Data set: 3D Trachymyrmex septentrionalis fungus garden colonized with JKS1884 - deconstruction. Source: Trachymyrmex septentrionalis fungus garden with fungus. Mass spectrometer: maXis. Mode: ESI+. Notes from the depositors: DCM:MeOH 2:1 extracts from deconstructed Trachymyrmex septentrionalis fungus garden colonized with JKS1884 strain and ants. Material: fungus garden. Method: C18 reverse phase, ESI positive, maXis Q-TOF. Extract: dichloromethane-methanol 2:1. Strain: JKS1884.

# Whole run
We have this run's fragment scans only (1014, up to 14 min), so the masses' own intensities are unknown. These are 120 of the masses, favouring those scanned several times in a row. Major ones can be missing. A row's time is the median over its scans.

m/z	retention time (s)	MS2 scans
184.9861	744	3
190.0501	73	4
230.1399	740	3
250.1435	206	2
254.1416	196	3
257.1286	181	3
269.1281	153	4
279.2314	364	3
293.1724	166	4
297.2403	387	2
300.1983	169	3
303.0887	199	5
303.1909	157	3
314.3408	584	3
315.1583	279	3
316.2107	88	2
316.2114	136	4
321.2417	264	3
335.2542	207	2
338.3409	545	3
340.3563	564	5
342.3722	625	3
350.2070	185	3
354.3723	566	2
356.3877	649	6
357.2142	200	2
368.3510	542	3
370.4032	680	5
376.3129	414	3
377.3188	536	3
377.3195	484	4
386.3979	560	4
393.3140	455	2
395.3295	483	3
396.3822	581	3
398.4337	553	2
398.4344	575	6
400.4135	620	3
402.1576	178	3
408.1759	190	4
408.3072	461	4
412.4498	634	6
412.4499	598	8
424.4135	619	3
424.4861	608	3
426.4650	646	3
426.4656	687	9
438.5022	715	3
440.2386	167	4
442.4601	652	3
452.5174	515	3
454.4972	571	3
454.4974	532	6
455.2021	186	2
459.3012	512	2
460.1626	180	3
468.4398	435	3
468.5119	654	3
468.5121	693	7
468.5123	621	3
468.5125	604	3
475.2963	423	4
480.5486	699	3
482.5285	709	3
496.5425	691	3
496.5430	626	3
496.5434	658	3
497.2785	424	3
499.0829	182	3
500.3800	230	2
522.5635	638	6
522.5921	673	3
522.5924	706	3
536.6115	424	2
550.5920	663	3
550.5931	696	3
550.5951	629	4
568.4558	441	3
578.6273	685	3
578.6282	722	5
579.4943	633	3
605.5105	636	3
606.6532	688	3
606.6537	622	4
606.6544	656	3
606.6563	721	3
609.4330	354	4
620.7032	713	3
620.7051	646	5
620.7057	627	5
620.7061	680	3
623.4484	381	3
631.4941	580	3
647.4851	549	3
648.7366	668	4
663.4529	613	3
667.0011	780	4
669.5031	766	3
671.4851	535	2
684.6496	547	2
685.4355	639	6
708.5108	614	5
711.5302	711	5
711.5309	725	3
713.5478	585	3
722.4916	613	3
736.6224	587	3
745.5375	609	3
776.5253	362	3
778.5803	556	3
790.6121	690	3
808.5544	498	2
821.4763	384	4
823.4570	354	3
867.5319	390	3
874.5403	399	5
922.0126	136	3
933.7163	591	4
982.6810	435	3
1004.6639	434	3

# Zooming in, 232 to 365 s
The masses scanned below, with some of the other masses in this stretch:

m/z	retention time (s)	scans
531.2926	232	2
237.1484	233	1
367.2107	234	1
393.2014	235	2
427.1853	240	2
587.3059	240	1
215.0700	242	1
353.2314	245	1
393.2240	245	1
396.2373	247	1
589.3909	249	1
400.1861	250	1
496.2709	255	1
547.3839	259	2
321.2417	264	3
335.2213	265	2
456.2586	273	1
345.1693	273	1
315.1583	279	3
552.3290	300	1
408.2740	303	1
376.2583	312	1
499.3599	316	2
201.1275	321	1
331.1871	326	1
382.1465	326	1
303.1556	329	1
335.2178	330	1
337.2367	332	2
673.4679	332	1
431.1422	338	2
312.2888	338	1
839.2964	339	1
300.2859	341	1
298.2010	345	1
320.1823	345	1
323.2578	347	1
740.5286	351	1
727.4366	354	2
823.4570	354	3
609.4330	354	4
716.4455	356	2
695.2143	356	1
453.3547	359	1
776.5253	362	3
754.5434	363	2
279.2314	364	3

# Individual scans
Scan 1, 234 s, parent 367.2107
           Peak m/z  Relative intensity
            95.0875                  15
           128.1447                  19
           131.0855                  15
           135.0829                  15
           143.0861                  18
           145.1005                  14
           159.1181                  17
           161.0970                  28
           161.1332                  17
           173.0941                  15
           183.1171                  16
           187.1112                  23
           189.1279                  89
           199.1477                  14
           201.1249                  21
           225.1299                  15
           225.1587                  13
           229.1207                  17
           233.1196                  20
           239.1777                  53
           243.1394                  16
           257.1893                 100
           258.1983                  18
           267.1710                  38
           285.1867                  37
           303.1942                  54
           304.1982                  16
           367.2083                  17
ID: The ion is C20H31O6+. This scan alone may not settle the call.

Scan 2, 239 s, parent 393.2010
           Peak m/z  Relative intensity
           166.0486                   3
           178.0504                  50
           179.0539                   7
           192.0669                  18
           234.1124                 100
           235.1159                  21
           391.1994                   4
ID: Best ion formula, uncertain: C20H29N2O6+.
Peaks: 178.0504 C9H8NO3+ | 192.0669 C10H10NO3+ | 234.1124 C13H16NO3+ (C7H13NO3 lost)

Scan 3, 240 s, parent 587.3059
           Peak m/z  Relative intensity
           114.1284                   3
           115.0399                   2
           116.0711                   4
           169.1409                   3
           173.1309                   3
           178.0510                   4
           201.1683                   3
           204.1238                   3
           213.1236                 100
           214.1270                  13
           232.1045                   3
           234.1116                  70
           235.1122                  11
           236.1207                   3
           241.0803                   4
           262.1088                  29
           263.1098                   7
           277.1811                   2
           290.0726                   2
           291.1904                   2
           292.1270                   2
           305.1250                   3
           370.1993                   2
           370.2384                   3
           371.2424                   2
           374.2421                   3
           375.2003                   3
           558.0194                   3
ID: C30H43N4O8+; most likely C30H42N4O8 as [M+H]+. No structure assigned. Another ion of the same compound would help confirm this.
Peaks: 213.1236 C10H17N2O3+ | 262.1088 C14H16NO4+

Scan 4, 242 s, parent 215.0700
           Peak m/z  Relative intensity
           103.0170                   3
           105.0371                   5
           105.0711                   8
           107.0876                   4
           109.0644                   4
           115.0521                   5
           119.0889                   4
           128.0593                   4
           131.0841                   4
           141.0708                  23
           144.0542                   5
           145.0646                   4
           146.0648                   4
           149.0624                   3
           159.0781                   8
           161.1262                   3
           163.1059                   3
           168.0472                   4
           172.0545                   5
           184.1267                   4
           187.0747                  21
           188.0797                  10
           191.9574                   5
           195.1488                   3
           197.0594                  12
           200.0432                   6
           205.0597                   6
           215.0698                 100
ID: C13H11O3+; most likely C13H10O3 as [M+H]+. No structure assigned.

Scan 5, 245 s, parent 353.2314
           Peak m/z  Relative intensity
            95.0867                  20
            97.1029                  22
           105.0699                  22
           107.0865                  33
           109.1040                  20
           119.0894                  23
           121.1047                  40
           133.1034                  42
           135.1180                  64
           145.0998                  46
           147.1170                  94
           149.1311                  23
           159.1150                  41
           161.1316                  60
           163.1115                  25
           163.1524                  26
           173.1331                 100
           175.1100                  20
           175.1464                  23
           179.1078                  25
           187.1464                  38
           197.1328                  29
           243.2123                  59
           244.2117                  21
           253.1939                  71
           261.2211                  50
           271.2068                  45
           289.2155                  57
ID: The ion is C20H33O5+. This scan alone may not settle the call.

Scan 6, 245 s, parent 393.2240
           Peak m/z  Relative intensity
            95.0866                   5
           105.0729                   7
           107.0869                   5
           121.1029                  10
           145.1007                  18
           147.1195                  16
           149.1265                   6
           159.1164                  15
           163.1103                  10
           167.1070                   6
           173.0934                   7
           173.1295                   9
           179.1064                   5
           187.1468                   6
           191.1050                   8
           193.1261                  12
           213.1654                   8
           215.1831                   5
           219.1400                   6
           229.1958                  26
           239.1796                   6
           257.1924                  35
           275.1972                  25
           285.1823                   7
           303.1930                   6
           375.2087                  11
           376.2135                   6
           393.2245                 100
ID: C20H34NaO6+; most likely C20H34O6 as [M+Na]+. No structure assigned.
Possible structures for C20H34O6 [M+Na]+ (probability): grayanotoxin III, CC1(O)CC23CC(O)C4(O)C(CC(O)C4(C)C)C(C)(O)C2CCC1C3O: 18% | CC1(O)CC23CC1CCC2C(C)(O)C1CC(O)C(C)(C)C1(O)C(O)C3O: 4% | CC1(O)C2CCC3(O)CC2(CC(O)C2(O)C1CC(O)C2(C)C)CC3(C)O: 4% | CC1CCC2C(C)(CO)C(O)CCC2(C)C12CCC(CO)(CC(=O)O)O2: 3% | none of these: 71%
Peaks: 95.0866 C7H11+ | 145.1007 C11H13+ | 159.1164 C12H15+ | 163.1103 C9H16NaO+ | 167.1070 C10H15O2+ | 173.0934 C10H14NaO+ | 179.1064 C11H15O2+ | 191.1050 C10H16NaO2+ | 229.1958 C17H25+ | 239.1796 C18H23+ | 275.1972 C16H28NaO2+ (C4H6O4 lost) | 285.1823 C17H26NaO2+ (C3H8O4 lost) | 303.1930 C17H28NaO3+ (C3H6O3 lost) | 393.2245 precursor

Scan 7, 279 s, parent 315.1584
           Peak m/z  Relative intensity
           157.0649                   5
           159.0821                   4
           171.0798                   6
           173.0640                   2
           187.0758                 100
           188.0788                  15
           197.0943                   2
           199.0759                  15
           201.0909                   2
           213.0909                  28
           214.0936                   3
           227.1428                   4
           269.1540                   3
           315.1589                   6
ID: The ion is C19H23O4+. Likely class: Prenol lipids.
Peaks: 157.0649 C11H9O+ (C8H14O3 lost) | 171.0798 C12H11O+ (C7H12O3 lost) | 187.0758 C12H11O2+ (C7H12O2 lost) | 199.0759 C13H11O2+ (C6H12O2 lost) | 213.0909 C14H13O2+ (C5H10O2 lost) | 227.1428 C16H19O+ (C3H4O3 lost) | 315.1589 precursor

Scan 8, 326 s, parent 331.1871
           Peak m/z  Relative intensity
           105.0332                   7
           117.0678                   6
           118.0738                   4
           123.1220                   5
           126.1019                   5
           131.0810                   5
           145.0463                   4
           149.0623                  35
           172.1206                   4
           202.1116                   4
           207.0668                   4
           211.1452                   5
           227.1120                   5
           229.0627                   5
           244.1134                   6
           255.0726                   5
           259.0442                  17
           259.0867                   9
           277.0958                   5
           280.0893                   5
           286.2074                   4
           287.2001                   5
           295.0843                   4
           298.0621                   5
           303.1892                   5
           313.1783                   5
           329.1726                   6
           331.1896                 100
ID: Best ion formula, uncertain: C18H28NaO4+.

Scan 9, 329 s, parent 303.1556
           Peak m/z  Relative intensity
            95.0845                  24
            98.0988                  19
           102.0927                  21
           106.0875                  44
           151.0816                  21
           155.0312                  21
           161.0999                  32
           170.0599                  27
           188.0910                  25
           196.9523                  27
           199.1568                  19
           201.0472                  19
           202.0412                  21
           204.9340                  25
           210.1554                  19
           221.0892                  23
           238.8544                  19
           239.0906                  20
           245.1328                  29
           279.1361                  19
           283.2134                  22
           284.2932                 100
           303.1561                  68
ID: Best ion formula, uncertain: C16H24NaO4+. This scan alone may not settle the call.

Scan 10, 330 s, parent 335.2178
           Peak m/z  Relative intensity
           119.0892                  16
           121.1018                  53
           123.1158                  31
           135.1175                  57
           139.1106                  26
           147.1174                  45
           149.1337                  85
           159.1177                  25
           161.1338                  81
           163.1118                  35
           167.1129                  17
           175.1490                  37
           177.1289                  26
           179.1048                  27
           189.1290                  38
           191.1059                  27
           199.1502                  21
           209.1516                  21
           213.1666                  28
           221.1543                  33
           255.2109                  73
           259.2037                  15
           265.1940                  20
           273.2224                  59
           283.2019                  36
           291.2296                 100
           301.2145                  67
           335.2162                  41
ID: Best ion formula, uncertain: C18H32NaO4+. This scan alone may not settle the call.

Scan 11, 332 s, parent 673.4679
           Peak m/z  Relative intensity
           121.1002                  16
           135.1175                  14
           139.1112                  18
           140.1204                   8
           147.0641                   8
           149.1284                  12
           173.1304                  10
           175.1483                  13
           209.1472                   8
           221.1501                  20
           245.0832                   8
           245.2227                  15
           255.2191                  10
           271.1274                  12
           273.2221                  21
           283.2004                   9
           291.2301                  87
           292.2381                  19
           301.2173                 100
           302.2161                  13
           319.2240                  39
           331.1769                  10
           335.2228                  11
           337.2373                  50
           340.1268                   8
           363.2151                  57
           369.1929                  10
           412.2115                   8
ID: The ion is C40H65O8+. This scan alone may not settle the call.

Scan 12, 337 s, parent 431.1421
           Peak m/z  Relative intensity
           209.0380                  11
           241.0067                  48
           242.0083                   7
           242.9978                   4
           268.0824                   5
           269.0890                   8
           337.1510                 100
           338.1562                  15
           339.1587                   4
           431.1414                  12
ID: Best ion formula, uncertain: C20H28N2NaO3S2+.

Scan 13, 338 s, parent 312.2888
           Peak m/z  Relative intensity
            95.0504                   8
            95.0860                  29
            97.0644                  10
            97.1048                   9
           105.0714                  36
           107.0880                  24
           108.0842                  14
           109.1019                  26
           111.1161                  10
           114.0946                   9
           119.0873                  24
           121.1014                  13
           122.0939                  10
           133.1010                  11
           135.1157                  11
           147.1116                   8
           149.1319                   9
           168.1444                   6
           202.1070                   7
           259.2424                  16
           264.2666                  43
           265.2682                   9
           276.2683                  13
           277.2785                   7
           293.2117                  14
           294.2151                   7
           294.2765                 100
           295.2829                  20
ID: The ion is C19H38NO2+. This scan alone may not settle the call.

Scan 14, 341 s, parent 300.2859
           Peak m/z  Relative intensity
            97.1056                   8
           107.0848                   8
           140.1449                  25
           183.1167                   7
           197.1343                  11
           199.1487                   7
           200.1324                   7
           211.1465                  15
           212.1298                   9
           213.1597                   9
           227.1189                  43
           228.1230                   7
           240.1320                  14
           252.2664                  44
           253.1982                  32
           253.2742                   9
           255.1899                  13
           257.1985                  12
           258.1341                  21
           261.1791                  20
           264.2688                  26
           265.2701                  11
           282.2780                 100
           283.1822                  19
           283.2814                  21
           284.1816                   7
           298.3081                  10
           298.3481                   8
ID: No confident match or formula.

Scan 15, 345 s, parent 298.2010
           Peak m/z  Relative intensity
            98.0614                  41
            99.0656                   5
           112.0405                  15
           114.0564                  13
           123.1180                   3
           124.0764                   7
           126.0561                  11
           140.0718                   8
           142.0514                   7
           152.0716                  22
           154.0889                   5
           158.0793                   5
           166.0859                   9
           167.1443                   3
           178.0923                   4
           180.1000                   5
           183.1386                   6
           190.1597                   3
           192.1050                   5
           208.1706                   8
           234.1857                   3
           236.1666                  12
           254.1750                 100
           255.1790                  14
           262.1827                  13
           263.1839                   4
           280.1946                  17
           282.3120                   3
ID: Small ions: 152.0716 C8H10NO2+, 126.0561 C6H8NO2+, 124.0764 C7H10NO+.

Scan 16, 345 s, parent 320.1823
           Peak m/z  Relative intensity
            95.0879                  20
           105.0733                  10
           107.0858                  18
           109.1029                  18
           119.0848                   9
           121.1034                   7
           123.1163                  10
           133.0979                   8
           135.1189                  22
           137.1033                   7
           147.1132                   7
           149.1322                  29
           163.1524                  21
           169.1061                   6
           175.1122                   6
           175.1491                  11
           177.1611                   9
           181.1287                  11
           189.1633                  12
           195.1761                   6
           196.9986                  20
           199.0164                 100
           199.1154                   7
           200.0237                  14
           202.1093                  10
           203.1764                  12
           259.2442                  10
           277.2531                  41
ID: The ion is C16H27NNaO4+. Another ion of the same compound would help confirm this. Some main peaks are unassigned, so the spectrum may be mixed.

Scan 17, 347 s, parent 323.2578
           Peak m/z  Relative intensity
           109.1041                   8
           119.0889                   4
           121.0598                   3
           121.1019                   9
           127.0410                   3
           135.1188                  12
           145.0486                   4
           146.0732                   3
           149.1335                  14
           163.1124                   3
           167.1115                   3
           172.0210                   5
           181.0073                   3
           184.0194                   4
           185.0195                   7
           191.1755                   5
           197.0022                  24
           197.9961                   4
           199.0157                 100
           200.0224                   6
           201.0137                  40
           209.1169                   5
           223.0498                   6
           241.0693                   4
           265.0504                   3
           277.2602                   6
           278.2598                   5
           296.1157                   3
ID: Best ion formula, uncertain: C20H35O3+. Some main peaks are unassigned, so the spectrum may be mixed.

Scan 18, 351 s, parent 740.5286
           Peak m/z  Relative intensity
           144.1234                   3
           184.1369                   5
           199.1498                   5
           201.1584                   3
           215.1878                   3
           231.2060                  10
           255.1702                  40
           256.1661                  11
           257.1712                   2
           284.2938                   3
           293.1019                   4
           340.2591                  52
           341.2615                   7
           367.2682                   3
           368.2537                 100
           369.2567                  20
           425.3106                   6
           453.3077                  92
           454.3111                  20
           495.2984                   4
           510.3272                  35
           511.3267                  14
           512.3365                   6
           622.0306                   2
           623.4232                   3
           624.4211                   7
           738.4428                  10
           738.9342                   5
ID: C37H70N7O8+; most likely C37H69N7O8 as [M+H]+. No structure assigned.
Peaks: 255.1702 C13H23N2O3+ | 256.1661 C12H22N3O3+ | 340.2591 C18H34N3O3+ | 453.3077 C23H41N4O5+ | 495.2984 C27H43O8+ | 512.3365 C26H46N3O7+

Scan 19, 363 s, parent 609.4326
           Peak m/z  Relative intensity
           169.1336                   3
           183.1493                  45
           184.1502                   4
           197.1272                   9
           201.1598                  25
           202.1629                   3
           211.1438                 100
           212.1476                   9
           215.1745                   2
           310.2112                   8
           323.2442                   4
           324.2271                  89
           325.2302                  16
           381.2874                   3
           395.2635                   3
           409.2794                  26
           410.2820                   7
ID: C31H57N6O6+; most likely C31H56N6O6 as [M+H]+. No structure assigned.
Possible structures for C31H56N6O6 [M+H]+ (probability): CCC(C)C(NC(=O)C1CCCN1)C(=O)NC(CC(C)C)C(=O)NC(C)(C)C(=O)N1CCCC1C(=O)NC(CO)C(C)C: 13% | none of these: 87%
Peaks: 183.1493 C10H19N2O+ | 201.1598 C10H21N2O2+ | 211.1438 C11H19N2O2+

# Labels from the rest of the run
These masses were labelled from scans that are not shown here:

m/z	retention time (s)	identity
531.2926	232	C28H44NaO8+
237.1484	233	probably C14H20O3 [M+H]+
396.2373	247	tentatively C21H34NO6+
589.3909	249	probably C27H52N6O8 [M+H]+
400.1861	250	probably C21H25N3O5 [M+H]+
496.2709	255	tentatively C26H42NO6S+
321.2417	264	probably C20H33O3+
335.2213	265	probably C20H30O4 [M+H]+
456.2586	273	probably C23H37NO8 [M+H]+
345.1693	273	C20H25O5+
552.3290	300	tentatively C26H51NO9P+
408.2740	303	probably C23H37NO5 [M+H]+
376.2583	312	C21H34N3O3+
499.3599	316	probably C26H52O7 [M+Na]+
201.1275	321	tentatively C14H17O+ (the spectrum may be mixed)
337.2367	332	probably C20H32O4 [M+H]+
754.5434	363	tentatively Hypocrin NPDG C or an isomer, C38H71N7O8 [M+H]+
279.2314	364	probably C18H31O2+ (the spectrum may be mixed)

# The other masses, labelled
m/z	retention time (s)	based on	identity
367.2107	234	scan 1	probably C20H31O6+
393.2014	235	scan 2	tentatively C20H29N2O6+
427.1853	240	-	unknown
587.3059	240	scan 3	probably C30H42N4O8 [M+H]+
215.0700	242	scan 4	probably C13H10O3 [M+H]+
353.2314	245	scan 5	probably C20H33O5+
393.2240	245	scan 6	probably C20H34O6 [M+Na]+
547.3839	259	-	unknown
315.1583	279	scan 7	C19H23O4+
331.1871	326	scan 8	tentatively C18H28NaO4+
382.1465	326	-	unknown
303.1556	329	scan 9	tentatively C16H24NaO4+
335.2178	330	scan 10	tentatively C18H32NaO4+
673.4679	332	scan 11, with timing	probably [2M+H]+ of the molecule that gives 337.2367 (C20H32O4)
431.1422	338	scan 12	tentatively C20H28N2NaO3S2+
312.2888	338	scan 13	probably C19H38NO2+
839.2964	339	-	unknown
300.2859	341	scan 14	unknown
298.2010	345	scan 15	unknown
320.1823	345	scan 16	probably C16H27NNaO4+ (the spectrum may be mixed)
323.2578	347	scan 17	tentatively C20H35O3+ (the spectrum may be mixed)
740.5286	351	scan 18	probably C37H69N7O8 [M+H]+
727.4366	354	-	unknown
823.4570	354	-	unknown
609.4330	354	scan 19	probably C31H56N6O6 [M+H]+
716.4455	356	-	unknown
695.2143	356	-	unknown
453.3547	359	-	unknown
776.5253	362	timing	probably [M+Na]+ of the molecule that gives 754.5434 (tentatively Hypocrin NPDG C or an isomer)

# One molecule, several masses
- At 332 s, 2 masses probably come from one molecule, C20H32O4: 337.2367 [M+H]+ and 673.4679 [2M+H]+.
- At 363 s, 2 masses probably come from one molecule, tentatively Hypocrin NPDG C or an isomer (C38H71N7O8): 754.5434 [M+H]+ and 776.5253 [M+Na]+.